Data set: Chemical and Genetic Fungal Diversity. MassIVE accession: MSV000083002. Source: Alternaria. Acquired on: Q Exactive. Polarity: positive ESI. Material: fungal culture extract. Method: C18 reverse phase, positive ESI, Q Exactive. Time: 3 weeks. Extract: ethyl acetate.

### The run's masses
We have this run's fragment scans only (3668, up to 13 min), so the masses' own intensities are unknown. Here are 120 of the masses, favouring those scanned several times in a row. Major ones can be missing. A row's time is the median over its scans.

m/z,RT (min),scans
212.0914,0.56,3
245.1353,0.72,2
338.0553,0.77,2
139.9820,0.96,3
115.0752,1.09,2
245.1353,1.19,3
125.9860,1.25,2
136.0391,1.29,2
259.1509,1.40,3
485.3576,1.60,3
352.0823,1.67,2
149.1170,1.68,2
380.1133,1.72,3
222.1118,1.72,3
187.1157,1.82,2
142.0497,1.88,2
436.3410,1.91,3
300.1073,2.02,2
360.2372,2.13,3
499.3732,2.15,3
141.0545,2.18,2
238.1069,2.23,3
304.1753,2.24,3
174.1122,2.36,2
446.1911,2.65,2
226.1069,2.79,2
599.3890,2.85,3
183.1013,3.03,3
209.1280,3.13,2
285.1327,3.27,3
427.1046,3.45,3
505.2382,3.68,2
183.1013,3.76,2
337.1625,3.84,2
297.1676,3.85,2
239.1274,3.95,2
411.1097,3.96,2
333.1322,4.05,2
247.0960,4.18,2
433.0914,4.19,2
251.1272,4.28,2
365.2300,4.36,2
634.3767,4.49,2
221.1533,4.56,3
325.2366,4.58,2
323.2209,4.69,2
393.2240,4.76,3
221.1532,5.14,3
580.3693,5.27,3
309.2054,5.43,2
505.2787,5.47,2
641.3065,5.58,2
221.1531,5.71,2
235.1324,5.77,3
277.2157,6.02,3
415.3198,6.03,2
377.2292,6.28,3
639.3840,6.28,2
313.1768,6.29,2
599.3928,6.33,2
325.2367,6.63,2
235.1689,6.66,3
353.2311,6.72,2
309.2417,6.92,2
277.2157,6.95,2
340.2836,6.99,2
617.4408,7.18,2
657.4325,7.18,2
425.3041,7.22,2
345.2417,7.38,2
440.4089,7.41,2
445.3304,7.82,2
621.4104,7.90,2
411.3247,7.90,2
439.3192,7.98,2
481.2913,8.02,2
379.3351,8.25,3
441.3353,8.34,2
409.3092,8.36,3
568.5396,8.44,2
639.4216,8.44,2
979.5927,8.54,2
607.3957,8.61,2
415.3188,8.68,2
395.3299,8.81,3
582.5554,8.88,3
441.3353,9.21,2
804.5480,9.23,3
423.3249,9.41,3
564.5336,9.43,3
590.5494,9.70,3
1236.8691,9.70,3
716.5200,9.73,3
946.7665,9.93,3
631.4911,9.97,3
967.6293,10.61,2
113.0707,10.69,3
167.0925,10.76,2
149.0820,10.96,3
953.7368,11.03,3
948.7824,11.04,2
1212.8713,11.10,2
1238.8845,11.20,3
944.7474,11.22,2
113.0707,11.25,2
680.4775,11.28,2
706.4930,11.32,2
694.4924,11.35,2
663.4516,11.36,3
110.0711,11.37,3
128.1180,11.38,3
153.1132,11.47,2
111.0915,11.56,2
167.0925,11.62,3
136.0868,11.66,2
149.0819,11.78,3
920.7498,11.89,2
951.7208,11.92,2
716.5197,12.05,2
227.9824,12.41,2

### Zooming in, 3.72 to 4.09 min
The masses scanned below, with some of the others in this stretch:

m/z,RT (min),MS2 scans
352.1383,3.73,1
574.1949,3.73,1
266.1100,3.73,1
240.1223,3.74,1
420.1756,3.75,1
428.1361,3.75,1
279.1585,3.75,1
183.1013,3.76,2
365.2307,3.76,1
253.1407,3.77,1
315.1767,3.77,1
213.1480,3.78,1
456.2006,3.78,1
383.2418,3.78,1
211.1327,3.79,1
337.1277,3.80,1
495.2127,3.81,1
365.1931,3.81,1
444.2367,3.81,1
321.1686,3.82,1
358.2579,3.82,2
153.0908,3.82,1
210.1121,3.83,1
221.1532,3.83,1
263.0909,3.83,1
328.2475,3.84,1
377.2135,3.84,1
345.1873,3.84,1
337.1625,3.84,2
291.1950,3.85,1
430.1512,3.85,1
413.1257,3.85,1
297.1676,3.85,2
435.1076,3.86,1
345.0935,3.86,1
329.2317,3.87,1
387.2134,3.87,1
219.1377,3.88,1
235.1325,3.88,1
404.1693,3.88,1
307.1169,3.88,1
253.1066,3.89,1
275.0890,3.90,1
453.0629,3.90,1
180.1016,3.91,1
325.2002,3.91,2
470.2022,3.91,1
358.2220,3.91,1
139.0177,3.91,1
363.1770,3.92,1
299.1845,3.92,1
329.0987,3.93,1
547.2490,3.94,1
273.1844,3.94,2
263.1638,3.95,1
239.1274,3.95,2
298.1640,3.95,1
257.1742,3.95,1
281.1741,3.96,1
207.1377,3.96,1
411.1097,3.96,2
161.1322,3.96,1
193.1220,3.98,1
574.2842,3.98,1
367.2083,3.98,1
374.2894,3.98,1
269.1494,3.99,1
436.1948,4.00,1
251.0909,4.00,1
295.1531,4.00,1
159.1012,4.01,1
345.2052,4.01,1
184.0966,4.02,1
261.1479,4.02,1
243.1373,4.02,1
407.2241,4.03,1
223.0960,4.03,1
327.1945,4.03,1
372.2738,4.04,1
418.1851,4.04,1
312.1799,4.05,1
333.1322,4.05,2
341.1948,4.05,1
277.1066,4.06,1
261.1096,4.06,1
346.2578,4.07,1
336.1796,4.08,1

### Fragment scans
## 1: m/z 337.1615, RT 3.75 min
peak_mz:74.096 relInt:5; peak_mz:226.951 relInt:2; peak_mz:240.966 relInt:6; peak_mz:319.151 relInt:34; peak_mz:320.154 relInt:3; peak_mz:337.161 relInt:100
The ion is C16H26NaO6+.
Peaks: 337.161 = precursor; 319.151 = C16H24NaO5+ (H2O lost)

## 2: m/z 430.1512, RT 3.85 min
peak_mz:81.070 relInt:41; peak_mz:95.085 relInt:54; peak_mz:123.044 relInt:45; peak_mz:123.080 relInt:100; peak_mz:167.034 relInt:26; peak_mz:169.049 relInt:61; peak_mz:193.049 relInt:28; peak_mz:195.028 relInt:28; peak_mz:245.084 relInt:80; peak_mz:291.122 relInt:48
Ion C19H28NO8S+, likely [M+NH4]+ of C19H24O8S; structure open. Likely class: Macrolides and analogues.
Peaks: 291.122 = C16H19O5+ (C3H9NO3S lost); 245.084 = C11H17O4S+ (C8H11NO4 lost); 195.028 = C9H7O5+; 193.049 = C10H9O4+; 169.049 = C8H9O4+; 167.034 = C8H7O4+; 123.080 = C8H11O+; 123.044 = C7H7O2+; 95.085 = C7H11+; 81.070 = C6H9+

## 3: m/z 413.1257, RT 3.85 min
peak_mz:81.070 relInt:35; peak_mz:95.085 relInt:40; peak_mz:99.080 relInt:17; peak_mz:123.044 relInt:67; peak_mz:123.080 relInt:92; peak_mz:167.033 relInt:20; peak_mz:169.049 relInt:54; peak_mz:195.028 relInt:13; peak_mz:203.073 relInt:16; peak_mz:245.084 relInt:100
Elutes with scan 2, and together they fit one molecule, C19H24O8S, as [M+NH4]+ there and [M+H]+ here. That would make the ion C19H25O8S+.
Peaks: 245.084 = C11H17O4S+ (C8H8O4 lost); 203.073 = C9H15O3S+; 195.028 = C9H7O5+; 169.049 = C8H9O4+; 167.033 = C8H7O4+; 123.080 = C8H11O+; 123.044 = C7H7O2+; 99.080 = C6H11O+; 95.085 = C7H11+; 81.070 = C6H9+
Ranked candidates for C19H24O8S [M+H]+: 24% Sumalarin C, CC1CCCC(SCC(O)C(=O)O)CC(=O)c2c(O)cc(O)cc2CC(=O)O1; 76% not listed

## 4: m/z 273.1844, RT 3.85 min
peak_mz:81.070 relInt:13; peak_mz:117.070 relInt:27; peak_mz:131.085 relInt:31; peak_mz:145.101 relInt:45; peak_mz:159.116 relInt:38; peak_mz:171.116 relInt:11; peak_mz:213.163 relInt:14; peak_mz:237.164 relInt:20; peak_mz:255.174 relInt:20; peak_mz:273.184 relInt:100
The ion is C18H25O2+.
Peaks: 273.184 = precursor; 255.174 = C18H23O+ (H2O lost); 237.164 = C18H21+ (2 H2O lost); 213.163 = C16H21+ (C2H4O2 lost); 171.116 = C13H15+ (C5H10O2 lost); 159.116 = C12H15+ (C6H10O2 lost); 145.101 = C11H13+ (C7H12O2 lost); 131.085 = C10H11+ (C8H14O2 lost); 117.070 = C9H9+ (C9H16O2 lost); 81.070 = C6H9+ (C12H16O2 lost)

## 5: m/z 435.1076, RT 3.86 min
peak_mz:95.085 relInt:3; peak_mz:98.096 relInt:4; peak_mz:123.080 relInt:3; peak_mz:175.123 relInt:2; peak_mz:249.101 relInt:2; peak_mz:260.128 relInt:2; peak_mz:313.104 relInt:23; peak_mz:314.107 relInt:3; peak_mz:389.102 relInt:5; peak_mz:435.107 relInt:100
Comes out with scan 2, and together they fit one molecule, C19H24O8S, as [M+NH4]+ there and [M+Na]+ here. Likely Sumalarin C, CC1CCCC(SCC(O)C(=O)O)CC(=O)c2c(O)cc(O)cc2CC(=O)O1 or a close isomer (C19H24O8S, [M+Na]+). Likely class: Macrolides and analogues.
Peaks: 435.107 = precursor; 389.102 = C18H22NaO6S+ (CH2O2 lost); 313.104 = C16H18NaO5+ (C3H6O3S lost); 123.080 = C8H11O+; 95.085 = C7H11+
Ranked candidates for C19H24O8S [M+Na]+: 35% Sumalarin C, CC1CCCC(SCC(O)C(=O)O)CC(=O)c2c(O)cc(O)cc2CC(=O)O1; 65% not listed

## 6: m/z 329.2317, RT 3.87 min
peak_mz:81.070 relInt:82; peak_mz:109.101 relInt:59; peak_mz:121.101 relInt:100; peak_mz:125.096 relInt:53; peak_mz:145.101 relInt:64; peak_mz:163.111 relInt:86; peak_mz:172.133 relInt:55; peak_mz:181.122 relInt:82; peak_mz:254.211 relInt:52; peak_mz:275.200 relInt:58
Tentatively the lipid FA 18:2;O3 (C18H32O5, [M+H]+).
Peaks: 275.200 = C18H27O2+ (3 H2O lost); 181.122 = C11H17O2+ (C7H16O3 lost); 163.111 = C11H15O+; 145.101 = C11H13+; 125.096 = C8H13O+; 109.101 = C8H13+; 81.070 = C6H9+

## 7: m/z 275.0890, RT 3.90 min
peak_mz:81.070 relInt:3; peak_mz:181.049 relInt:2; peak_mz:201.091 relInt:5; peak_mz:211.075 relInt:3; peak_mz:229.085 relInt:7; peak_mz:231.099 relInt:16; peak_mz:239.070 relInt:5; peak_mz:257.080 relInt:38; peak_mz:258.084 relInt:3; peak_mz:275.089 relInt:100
Mass differences fit CO2 to 231.099. Fragments with one fitting formula: 81.070 C6H9+. No formula scored well. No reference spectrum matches.

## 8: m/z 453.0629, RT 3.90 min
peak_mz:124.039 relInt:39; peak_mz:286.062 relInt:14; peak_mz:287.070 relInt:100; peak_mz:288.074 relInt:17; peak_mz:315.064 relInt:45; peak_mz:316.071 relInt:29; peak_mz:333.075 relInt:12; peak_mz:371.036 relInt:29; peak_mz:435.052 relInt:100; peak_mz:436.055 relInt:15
Ion C23H17O8S+, likely [M+H]+ of C23H16O8S; structure open. A better scan would help confirm this.
Peaks: 435.052 = C23H15O7S+ (H2O lost); 333.075 = C20H13O5+ (C3H4O3S lost); 315.064 = C20H11O4+ (C3H6O4S lost); 287.070 = C19H11O3+ (C4H6O5S lost); 286.062 = C19H10O3+•

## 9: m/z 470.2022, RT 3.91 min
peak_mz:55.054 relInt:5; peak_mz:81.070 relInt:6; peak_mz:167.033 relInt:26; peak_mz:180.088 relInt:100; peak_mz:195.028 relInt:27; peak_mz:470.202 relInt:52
Fragments with one fitting formula: 81.070 C6H9+. No formula scored well. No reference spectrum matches.

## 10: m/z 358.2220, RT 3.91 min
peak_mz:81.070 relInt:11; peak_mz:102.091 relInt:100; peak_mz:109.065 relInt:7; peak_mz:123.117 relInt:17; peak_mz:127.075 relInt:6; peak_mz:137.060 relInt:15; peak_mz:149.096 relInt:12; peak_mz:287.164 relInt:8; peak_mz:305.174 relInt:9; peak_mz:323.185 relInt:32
Best ion formula, uncertain: C18H32NO6+. This ion alone may not settle the call.
Peaks: 323.185 = C18H27O5+ (H2O + NH3 lost); 305.174 = C18H25O4+ (2 H2O + NH3 lost); 287.164 = C18H23O3+; 149.096 = C10H13O+; 137.060 = C8H9O2+; 127.075 = C7H11O2+; 123.117 = C9H15+; 109.065 = C7H9O+; 81.070 = C6H9+

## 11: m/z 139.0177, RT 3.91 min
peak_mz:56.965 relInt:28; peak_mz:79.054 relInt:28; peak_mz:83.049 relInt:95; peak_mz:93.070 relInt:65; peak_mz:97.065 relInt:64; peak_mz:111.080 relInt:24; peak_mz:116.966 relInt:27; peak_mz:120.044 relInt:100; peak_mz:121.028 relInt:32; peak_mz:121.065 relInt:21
Probably not a sample metabolite as such: calcium adduct ion, CaC4H7N2O+. A better scan would help confirm this.

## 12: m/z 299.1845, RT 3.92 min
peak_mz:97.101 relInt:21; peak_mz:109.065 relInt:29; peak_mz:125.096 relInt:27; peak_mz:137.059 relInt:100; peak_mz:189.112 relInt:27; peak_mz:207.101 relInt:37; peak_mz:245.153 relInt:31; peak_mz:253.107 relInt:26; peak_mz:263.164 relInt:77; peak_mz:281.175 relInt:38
The ion is C16H27O5+.
Peaks: 263.164 = C16H23O3+ (2 H2O lost); 245.153 = C16H21O2+ (3 H2O lost); 189.112 = C9H17O4+ (C7H10O lost); 137.059 = C8H9O2+ (C8H18O3 lost); 125.096 = C8H13O+ (C8H14O4 lost); 109.065 = C7H9O+ (C9H18O4 lost); 97.101 = C7H13+

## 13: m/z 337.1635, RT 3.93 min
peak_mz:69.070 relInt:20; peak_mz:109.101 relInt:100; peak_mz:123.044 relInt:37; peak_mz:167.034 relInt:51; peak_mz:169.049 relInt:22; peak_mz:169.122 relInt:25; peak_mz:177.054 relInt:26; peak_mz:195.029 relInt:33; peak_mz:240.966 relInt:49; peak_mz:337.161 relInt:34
Ion C18H25O6+, likely [M+H]+ of C18H24O6; structure open.
Peaks: 337.161 = precursor; 195.029 = C9H7O5+ (C9H18O lost); 177.054 = C10H9O3+ (C8H16O3 lost); 169.122 = C10H17O2+ (C8H8O4 lost); 169.049 = C8H9O4+ (C10H16O2 lost); 167.034 = C8H7O4+ (C10H18O2 lost); 123.044 = C7H7O2+; 109.101 = C8H13+; 69.070 = C5H9+

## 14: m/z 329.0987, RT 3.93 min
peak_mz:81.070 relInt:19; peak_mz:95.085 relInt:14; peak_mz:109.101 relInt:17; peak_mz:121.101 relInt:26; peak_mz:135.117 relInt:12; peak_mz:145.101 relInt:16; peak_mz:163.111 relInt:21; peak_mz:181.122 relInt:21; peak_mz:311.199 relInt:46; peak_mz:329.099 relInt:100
Best ion formula, uncertain: C16H18NaO6+.
Peaks: 329.099 = precursor; 163.111 = C11H15O+ (C5H3NaO5 lost); 145.101 = C11H13+ (C5H5NaO6 lost); 135.117 = C10H15+ (C6H3NaO6 lost); 109.101 = C8H13+; 95.085 = C7H11+; 81.070 = C6H9+

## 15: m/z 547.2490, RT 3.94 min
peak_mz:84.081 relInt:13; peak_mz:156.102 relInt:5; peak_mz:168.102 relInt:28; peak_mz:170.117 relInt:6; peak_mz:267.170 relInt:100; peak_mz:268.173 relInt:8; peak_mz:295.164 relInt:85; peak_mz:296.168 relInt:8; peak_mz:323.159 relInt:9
Fragments with one fitting formula: 170.117 C9H16NO2+, 84.081 C5H10N+. Candidate ion formulas, none certain: C25H43N2O7S2+, score 0.27. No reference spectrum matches.

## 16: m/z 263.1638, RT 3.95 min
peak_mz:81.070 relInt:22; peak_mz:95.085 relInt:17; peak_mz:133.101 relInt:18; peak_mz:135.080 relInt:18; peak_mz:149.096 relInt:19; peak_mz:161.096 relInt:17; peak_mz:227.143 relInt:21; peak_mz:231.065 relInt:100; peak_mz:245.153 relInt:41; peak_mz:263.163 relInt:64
The ion is C16H23O3+.
Peaks: 263.163 = precursor; 245.153 = C16H21O2+ (H2O lost); 227.143 = C16H19O+ (2 H2O lost); 161.096 = C11H13O+ (C5H10O2 lost); 149.096 = C10H13O+ (C6H10O2 lost); 135.080 = C9H11O+ (C7H12O2 lost); 133.101 = C10H13+ (C6H10O3 lost); 95.085 = C7H11+ (C9H12O3 lost); 81.070 = C6H9+ (C10H14O3 lost)

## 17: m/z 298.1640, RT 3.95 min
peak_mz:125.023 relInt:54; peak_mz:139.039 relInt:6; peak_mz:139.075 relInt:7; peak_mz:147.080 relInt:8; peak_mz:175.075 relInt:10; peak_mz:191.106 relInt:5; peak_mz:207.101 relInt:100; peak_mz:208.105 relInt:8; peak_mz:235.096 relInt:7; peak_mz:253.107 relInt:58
Ion C15H24NO5+, likely [M+NH4]+ of C15H20O5; structure open.
Peaks: 253.107 = C13H17O5+ (C2H7N lost); 235.096 = C13H15O4+; 207.101 = C12H15O3+ (C3H9NO2 lost); 191.106 = C12H15O2+ (C3H9NO3 lost); 147.080 = C10H11O+ (C5H13NO4 lost); 139.075 = C8H11O2+ (C7H13NO3 lost); 139.039 = C7H7O3+ (C8H17NO2 lost); 125.023 = C6H5O3+ (C9H19NO2 lost)

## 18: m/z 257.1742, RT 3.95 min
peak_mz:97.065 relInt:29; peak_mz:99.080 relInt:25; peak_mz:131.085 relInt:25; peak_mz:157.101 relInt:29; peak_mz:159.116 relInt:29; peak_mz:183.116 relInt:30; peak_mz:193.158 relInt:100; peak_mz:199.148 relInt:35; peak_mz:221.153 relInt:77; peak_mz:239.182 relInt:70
The ion is C14H25O4+. A better scan would help confirm this.
Peaks: 221.153 = C14H21O2+ (2 H2O lost); 193.158 = C13H21O+ (CH2O2 + H2O lost); 159.116 = C12H15+; 157.101 = C12H13+; 131.085 = C10H11+; 99.080 = C6H11O+ (C8H14O3 lost); 97.065 = C6H9O+ (C8H16O3 lost)

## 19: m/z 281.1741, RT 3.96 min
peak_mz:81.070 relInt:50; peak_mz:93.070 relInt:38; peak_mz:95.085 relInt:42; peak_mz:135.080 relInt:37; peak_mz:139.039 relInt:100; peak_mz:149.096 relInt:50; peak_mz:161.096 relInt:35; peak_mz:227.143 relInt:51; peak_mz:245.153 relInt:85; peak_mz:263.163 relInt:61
The ion is C16H25O4+.
Peaks: 263.163 = C16H23O3+ (H2O lost); 245.153 = C16H21O2+ (2 H2O lost); 227.143 = C16H19O+ (3 H2O lost); 161.096 = C11H13O+ (C5H12O3 lost); 149.096 = C10H13O+ (C6H12O3 lost); 139.039 = C7H7O3+ (C9H18O lost); 135.080 = C9H11O+ (C7H14O3 lost); 95.085 = C7H11+ (C9H14O4 lost); 93.070 = C7H9+ (C9H16O4 lost); 81.070 = C6H9+

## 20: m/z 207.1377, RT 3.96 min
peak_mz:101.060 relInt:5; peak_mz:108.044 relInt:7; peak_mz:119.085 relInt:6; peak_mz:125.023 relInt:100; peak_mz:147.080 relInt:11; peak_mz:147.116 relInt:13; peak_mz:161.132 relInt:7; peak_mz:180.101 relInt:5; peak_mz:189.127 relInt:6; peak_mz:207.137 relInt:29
The ion is C13H19O2+. Much of the strong signal is not assigned to this ion.

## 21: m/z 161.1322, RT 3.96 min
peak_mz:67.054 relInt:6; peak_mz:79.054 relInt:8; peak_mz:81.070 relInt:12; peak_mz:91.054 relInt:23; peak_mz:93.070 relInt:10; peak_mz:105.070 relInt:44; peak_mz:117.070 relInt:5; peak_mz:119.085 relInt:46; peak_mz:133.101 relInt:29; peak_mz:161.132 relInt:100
The ion is C12H17+.
Peaks: 161.132 = precursor; 133.101 = C10H13+ (C2H4 lost); 119.085 = C9H11+ (C3H6 lost); 117.070 = C9H9+ (C3H8 lost); 105.070 = C8H9+ (C4H8 lost); 93.070 = C7H9+ (C5H8 lost); 91.054 = C7H7+ (C5H10 lost); 81.070 = C6H9+ (C6H8 lost); 79.054 = C6H7+ (C6H10 lost); 67.054 = C5H7+ (C7H10 lost)

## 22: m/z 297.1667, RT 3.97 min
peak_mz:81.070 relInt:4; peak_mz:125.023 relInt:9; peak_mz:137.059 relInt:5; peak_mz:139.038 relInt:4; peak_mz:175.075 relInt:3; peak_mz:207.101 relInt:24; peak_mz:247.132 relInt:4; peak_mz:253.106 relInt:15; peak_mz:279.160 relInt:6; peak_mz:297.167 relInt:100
The ion is C14H26NaO5+. This ion alone may not settle the call.

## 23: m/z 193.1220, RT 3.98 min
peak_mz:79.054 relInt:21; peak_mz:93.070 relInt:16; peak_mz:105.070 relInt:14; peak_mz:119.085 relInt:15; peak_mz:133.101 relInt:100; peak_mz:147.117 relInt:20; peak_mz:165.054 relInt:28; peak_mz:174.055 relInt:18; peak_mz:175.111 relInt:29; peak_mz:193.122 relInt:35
The ion is C12H17O2+.
Peaks: 193.122 = precursor; 175.111 = C12H15O+ (H2O lost); 147.117 = C11H15+ (CH2O2 lost); 133.101 = C10H13+ (C2H4O2 lost); 119.085 = C9H11+ (C3H6O2 lost); 105.070 = C8H9+ (C4H8O2 lost); 93.070 = C7H9+ (C5H8O2 lost); 79.054 = C6H7+ (C6H10O2 lost)

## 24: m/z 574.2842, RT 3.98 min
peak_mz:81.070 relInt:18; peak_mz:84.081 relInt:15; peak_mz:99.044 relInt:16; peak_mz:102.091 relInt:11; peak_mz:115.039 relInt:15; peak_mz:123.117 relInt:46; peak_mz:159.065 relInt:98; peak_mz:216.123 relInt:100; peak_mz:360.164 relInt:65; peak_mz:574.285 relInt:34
Best ion formula, uncertain: C27H44NO12+.
Peaks: 574.285 = precursor; 360.164 = C16H26NO8+; 216.123 = C10H18NO4+; 159.065 = C7H11O4+; 123.117 = C9H15+; 115.039 = C5H7O3+; 102.091 = C5H12NO+; 99.044 = C5H7O2+; 84.081 = C5H10N+; 81.070 = C6H9+

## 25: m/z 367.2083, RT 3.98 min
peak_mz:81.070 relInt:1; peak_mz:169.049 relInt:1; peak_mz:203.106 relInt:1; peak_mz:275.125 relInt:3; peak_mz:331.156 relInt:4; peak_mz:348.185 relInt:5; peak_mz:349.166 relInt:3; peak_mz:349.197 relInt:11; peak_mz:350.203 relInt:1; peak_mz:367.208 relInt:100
Best ion formula, uncertain: C18H32NaO6+.

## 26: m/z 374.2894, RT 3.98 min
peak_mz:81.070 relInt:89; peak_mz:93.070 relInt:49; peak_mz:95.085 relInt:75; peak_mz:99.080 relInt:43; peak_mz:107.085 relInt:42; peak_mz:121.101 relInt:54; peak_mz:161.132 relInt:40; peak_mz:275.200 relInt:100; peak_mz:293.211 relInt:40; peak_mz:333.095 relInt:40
Best ion formula, uncertain: C20H40NO5+.
Peaks: 293.211 = C18H29O3+; 275.200 = C18H27O2+; 161.132 = C12H17+; 107.085 = C8H11+; 99.080 = C6H11O+; 95.085 = C7H11+; 93.070 = C7H9+; 81.070 = C6H9+

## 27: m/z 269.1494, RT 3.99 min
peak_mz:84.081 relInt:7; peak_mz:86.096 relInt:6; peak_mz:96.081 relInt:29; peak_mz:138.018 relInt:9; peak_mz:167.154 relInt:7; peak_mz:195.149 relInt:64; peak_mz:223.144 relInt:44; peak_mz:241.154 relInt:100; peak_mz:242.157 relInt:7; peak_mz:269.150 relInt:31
The ion is C13H21N2O4+.
Peaks: 269.150 = precursor; 241.154 = C12H21N2O3+ (CO lost); 223.144 = C12H19N2O2+ (CH2O2 lost); 195.149 = C11H19N2O+ (C2H2O3 lost); 167.154 = C10H19N2+ (C3H2O4 lost); 138.018 = C6H4NO3+ (C7H17NO lost); 96.081 = C6H10N+ (C7H11NO4 lost); 86.096 = C5H12N+ (C8H9NO4 lost); 84.081 = C5H10N+ (C8H11NO4 lost)

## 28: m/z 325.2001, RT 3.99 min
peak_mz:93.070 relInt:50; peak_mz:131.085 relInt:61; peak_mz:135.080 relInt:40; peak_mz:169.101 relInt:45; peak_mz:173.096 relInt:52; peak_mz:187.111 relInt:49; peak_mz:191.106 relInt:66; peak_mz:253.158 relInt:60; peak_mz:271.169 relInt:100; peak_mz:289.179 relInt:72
Ion C18H29O5+, likely [M+H]+ of C18H28O5; structure open.
Peaks: 289.179 = C18H25O3+ (2 H2O lost); 271.169 = C18H23O2+ (3 H2O lost); 253.158 = C18H21O+; 191.106 = C12H15O2+ (C6H14O3 lost); 173.096 = C12H13O+; 169.101 = C13H13+; 135.080 = C9H11O+ (C9H18O4 lost); 131.085 = C10H11+ (C8H18O5 lost); 93.070 = C7H9+

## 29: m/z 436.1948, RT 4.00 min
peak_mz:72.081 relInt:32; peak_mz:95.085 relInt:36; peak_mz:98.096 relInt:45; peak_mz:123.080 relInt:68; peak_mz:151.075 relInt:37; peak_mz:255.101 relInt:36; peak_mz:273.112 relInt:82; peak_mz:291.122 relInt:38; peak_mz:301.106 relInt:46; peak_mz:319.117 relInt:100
Ion C22H30NO8+, likely [M+H]+ of C22H29NO8; structure open. Likely class: Carboxylic acids and derivatives.
Peaks: 319.117 = C17H19O6+ (C5H11NO2 lost); 301.106 = C17H17O5+ (C5H13NO3 lost); 291.122 = C16H19O5+ (C6H11NO3 lost); 273.112 = C16H17O4+ (C6H13NO4 lost); 255.101 = C16H15O3+ (C6H15NO5 lost); 151.075 = C9H11O2+; 123.080 = C8H11O+; 98.096 = C6H12N+; 95.085 = C7H11+; 72.081 = C4H10N+

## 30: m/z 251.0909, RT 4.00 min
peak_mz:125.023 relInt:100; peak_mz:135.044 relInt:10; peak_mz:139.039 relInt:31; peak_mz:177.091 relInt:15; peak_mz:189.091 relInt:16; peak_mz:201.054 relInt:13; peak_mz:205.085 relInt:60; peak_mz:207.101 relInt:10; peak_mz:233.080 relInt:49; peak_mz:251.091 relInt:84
Ion C13H15O5+, likely [M+H]+ of C13H14O5; structure open.
Peaks: 251.091 = precursor; 233.080 = C13H13O4+ (H2O lost); 207.101 = C12H15O3+ (CO2 lost); 205.085 = C12H13O3+ (CH2O2 lost); 201.054 = C12H9O3+; 189.091 = C12H13O2+ (CH2O3 lost); 177.091 = C11H13O2+ (C2H2O3 lost); 139.039 = C7H7O3+ (C6H8O2 lost); 135.044 = C8H7O2+ (C5H8O3 lost); 125.023 = C6H5O3+ (C7H10O2 lost)
Ranked candidates for C13H14O5 [M+H]+: 7% COc1cc(C(C)=CC(C)=CC(=O)O)oc(=O)c1 (in silico); 3% COc1cc(C2(C)CC(O)=CC=C2O)oc(=O)c1; 90% not listed

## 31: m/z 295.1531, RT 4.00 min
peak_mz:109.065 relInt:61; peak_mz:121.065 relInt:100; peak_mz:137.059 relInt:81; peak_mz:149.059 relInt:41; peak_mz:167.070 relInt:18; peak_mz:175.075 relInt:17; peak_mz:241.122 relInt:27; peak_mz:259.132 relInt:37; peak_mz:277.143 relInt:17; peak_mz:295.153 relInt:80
The ion is C16H23O5+.
Peaks: 295.153 = precursor; 277.143 = C16H21O4+ (H2O lost); 259.132 = C16H19O3+ (2 H2O lost); 241.122 = C16H17O2+ (3 H2O lost); 175.075 = C11H11O2+ (C5H12O3 lost); 167.070 = C9H11O3+ (C7H12O2 lost); 149.059 = C9H9O2+ (C7H14O3 lost); 137.059 = C8H9O2+ (C8H14O3 lost); 121.065 = C8H9O+ (C8H14O4 lost); 109.065 = C7H9O+ (C9H14O4 lost)

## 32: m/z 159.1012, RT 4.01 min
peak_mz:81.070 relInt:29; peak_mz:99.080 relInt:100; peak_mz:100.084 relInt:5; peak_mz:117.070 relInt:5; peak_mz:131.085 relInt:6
Ion C8H15O3+, likely [M+H]+ of C8H14O3; structure open.
Peaks: 99.080 = C6H11O+ (C2H4O2 lost); 81.070 = C6H9+ (C2H6O3 lost)

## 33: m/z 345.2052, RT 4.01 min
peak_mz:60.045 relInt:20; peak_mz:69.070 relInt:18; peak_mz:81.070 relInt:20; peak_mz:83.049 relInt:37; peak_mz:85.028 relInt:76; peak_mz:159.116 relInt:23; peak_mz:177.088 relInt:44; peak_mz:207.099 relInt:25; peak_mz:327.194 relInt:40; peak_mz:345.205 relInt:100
The ion is C21H29O4+.
Peaks: 345.205 = precursor; 327.194 = C21H27O3+ (H2O lost); 159.116 = C12H15+ (C9H14O4 lost); 85.028 = C4H5O2+; 83.049 = C5H7O+; 81.070 = C6H9+; 69.070 = C5H9+

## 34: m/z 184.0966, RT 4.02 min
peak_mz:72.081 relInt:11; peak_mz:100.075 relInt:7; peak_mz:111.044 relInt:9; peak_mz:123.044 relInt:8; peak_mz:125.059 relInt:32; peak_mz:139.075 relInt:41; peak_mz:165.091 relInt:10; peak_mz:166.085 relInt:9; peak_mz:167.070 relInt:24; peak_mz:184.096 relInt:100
The ion is C9H14NO3+.
Peaks: 184.096 = precursor; 167.070 = C9H11O3+ (NH3 lost); 139.075 = C8H11O2+ (CH3NO lost); 125.059 = C7H9O2+ (C2H5NO lost); 123.044 = C7H7O2+ (C2H7NO lost); 111.044 = C6H7O2+ (C3H7NO lost); 100.075 = C5H10NO+ (C4H4O2 lost); 72.081 = C4H10N+ (C5H4O3 lost)

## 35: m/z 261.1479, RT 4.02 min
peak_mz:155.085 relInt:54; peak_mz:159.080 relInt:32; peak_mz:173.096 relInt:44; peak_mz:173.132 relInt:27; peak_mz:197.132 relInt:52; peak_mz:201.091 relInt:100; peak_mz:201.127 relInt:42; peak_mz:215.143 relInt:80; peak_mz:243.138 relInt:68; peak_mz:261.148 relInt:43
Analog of Terrecyclic Acid (C=C1C(=O)CC2C3CCC(C(=O)O)C12CC3(C)C); mass difference +12.0000, +C. Formula C16H20O3, [M+H]+. The scaffold is a hypothesis.
Peaks: 261.148 = precursor; 243.138 = C16H19O2+ (H2O lost); 215.143 = C15H19O+ (CH2O2 lost); 201.127 = C14H17O+ (C2H4O2 lost); 197.132 = C15H17+ (CH2O2 + H2O lost); 173.132 = C13H17+ (C3H4O3 lost); 173.096 = C12H13O+ (C4H8O2 lost); 159.080 = C11H11O+ (C5H10O2 lost); 155.085 = C12H11+ (C4H10O3 lost)

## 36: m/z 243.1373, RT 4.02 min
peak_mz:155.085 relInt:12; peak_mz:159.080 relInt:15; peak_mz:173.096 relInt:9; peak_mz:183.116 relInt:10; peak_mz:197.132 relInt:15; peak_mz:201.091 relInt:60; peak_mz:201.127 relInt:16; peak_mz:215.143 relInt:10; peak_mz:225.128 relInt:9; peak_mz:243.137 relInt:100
Comes out with scan 35, and together they fit one molecule, C16H20O3, as [M+H]+ there and [M+H-H2O]+ here. So this ion is probably C16H19O2+.
Peaks: 243.137 = precursor; 225.128 = C16H17O+ (H2O lost); 215.143 = C15H19O+ (CO lost); 201.127 = C14H17O+ (C2H2O lost); 201.091 = C13H13O2+ (C3H6 lost); 197.132 = C15H17+ (CH2O2 lost); 183.116 = C14H15+ (C2H4O2 lost); 173.096 = C12H13O+ (C4H6O lost); 159.080 = C11H11O+ (C5H8O lost); 155.085 = C12H11+ (C4H8O2 lost)

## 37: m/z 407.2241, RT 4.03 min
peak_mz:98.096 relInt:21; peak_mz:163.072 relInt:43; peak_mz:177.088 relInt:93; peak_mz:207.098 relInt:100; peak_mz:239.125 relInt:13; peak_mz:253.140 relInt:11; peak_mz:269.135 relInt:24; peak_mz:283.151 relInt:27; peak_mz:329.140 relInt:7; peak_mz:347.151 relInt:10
Ion C15H31N6O7+, likely [M+H]+ of C15H30N6O7; structure open.
Peaks: 253.140 = C9H21N2O6+ (C6H10N4O lost); 207.098 = C8H11N6O+; 177.088 = C7H9N6+; 163.072 = C6H7N6+; 98.096 = C6H12N+
Ranked candidates for C15H30N6O7 [M+H]+: 49% COCOCN(COC)c1nc(N(CO)COC)nc(N(COC)COC)n1; 51% not listed

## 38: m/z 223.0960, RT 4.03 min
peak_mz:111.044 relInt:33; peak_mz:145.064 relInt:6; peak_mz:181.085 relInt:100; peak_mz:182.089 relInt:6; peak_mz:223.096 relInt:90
The ion is C12H15O4+.
Peaks: 223.096 = precursor; 181.085 = C10H13O3+ (C2H2O lost); 145.064 = C10H9O+ (C2H6O3 lost); 111.044 = C6H7O2+ (C6H8O2 lost)

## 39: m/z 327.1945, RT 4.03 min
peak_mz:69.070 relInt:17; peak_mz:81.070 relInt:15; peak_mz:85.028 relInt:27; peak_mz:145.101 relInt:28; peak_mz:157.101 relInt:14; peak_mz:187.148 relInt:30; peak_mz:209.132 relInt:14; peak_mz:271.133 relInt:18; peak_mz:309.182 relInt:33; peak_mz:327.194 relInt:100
The ion is C21H27O3+.
Peaks: 327.194 = precursor; 271.133 = C17H19O3+ (C4H8 lost); 209.132 = C16H17+ (C5H10O3 lost); 187.148 = C14H19+ (C7H8O3 lost); 157.101 = C12H13+ (C9H14O3 lost); 145.101 = C11H13+ (C10H14O3 lost); 85.028 = C4H5O2+; 81.070 = C6H9+; 69.070 = C5H9+

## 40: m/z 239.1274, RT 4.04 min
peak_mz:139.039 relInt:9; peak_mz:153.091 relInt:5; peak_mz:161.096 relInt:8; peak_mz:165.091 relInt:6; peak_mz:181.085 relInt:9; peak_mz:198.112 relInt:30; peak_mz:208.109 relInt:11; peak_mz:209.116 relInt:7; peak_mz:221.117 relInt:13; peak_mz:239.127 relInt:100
Ion C13H19O4+, likely [M+H]+ of C13H18O4; structure open. A better scan would help confirm this.
Peaks: 239.127 = precursor; 221.117 = C13H17O3+ (H2O lost); 209.116 = C12H17O3+ (CH2O lost); 208.109 = C12H16O3+•; 181.085 = C10H13O3+ (C3H6O lost); 165.091 = C10H13O2+ (C3H6O2 lost); 161.096 = C11H13O+ (C2H6O3 lost); 153.091 = C9H13O2+ (C4H6O2 lost); 139.039 = C7H7O3+ (C6H12O lost)

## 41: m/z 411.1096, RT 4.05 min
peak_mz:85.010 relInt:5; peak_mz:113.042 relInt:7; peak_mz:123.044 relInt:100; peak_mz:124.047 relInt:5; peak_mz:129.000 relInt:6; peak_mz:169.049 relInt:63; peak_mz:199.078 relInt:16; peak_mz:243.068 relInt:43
Ion C19H23O8S+, likely [M+H]+ of C19H22O8S; structure open.
Peaks: 243.068 = C11H15O4S+ (C8H8O4 lost); 199.078 = C10H15O2S+; 169.049 = C8H9O4+; 129.000 = C5H5O2S+; 123.044 = C7H7O2+; 113.042 = C6H9S+; 85.010 = C4H5S+
Ranked candidates for C19H22O8S [M+H]+: 31% Cyclothiocurvularin A, CC1CCCC2SCC(O)(C(=O)O)C2C(=O)c2c(O)cc(O)cc2CC(=O)O1; 69% not listed

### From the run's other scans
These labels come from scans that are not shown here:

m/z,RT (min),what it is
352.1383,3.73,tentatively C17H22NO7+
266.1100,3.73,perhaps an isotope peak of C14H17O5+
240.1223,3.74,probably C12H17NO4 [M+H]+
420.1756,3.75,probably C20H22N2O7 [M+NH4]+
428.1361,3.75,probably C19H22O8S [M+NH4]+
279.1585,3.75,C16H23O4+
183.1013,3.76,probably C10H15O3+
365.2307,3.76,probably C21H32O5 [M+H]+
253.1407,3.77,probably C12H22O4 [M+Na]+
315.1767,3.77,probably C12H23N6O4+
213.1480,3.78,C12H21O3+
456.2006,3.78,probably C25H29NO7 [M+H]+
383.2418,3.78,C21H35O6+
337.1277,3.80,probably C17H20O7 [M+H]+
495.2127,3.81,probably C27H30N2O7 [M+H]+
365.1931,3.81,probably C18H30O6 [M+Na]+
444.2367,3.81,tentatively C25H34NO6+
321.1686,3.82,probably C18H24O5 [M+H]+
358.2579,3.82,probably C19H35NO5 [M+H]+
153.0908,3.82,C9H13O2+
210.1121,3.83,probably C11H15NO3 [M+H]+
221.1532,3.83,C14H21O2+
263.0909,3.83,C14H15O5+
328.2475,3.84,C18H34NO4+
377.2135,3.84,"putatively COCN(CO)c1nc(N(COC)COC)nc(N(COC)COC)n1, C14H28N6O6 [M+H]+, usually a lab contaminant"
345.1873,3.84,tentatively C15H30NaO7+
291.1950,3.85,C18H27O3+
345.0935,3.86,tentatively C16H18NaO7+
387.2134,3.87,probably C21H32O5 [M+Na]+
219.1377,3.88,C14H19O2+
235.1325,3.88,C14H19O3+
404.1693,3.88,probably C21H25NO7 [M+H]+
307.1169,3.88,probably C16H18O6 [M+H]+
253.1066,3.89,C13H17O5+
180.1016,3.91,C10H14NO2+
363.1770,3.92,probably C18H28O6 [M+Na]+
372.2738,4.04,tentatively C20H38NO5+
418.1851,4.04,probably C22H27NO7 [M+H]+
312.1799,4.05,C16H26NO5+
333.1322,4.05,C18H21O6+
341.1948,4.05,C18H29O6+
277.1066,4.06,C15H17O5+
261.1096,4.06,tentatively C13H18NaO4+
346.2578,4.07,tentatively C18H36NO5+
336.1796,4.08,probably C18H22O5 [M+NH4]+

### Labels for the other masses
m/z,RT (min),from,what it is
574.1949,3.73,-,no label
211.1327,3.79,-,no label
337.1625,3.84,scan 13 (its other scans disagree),probably C18H24O6 [M+H]+
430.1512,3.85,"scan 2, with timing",probably [M+NH4]+ of the molecule that gives 435.1076 (likely Sumalarin C or an isomer)
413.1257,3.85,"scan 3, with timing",probably [M+H]+ of the molecule that gives 435.1076 (likely Sumalarin C or an isomer)
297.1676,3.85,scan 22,probably C14H26NaO5+
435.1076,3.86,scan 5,"likely Sumalarin C or an isomer, C19H24O8S [M+Na]+"
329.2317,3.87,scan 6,"tentatively FA 18:2;O3, C18H32O5 [M+H]+"
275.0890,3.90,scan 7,no label
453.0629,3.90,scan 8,probably C23H16O8S [M+H]+
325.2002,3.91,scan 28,probably C18H28O5 [M+H]+
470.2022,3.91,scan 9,no label
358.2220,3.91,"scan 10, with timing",probably [M+NH4]+ of the molecule that gives 363.1770 (C18H28O6)
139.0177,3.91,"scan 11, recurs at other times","probably a calcium adduct ion (perhaps background, or a peak's tail)"
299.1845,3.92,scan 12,C16H27O5+
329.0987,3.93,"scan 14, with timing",probably [M+Na]+ of the molecule that gives 307.1169 (C16H18O6)
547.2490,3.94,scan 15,no label
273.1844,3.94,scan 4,C18H25O2+
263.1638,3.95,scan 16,C16H23O3+
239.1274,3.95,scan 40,probably C13H18O4 [M+H]+
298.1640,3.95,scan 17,probably C15H20O5 [M+NH4]+
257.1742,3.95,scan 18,probably C14H25O4+
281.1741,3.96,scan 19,C16H25O4+
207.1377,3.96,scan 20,probably C13H19O2+ (the spectrum may be mixed)
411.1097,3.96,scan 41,probably C19H22O8S [M+H]+
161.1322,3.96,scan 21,C12H17+
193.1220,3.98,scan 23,C12H17O2+
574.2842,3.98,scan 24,tentatively C27H44NO12+
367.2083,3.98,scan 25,tentatively C18H32NaO6+
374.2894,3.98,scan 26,tentatively C20H40NO5+
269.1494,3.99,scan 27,C13H21N2O4+
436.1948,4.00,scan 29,probably C22H29NO8 [M+H]+
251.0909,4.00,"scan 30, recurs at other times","probably C13H14O5 [M+H]+ (perhaps background, or a peak's tail)"
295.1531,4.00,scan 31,C16H23O5+
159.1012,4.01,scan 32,probably C8H14O3 [M+H]+
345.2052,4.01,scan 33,C21H29O4+
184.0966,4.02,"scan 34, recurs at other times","C9H14NO3+ (perhaps background, or a peak's tail)"
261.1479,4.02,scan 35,probably C16H20O3 [M+H]+
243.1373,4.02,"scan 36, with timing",probably [M+H-H2O]+ of the molecule that gives 261.1479 (C16H20O3)
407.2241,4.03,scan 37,probably C15H30N6O7 [M+H]+
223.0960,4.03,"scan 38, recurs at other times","C12H15O4+ (perhaps background, or a peak's tail)"
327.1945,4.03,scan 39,C21H27O3+

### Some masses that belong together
- At 3.86 min, 3 masses probably come from one molecule, likely Sumalarin C or an isomer (C19H24O8S): 435.1076 [M+Na]+, 413.1257 [M+H]+ and 430.1512 [M+NH4]+.
- At 3.88 min, 2 masses probably come from one molecule, C16H18O6: 307.1169 [M+H]+ and 329.0987 [M+Na]+.
- At 3.92 min, 2 masses probably come from one molecule, C18H28O6: 363.1770 [M+Na]+ and 358.2220 [M+NH4]+.
- At 4.02 min, 2 masses probably come from one molecule, C16H20O3: 261.1479 [M+H]+ and 243.1373 [M+H-H2O]+.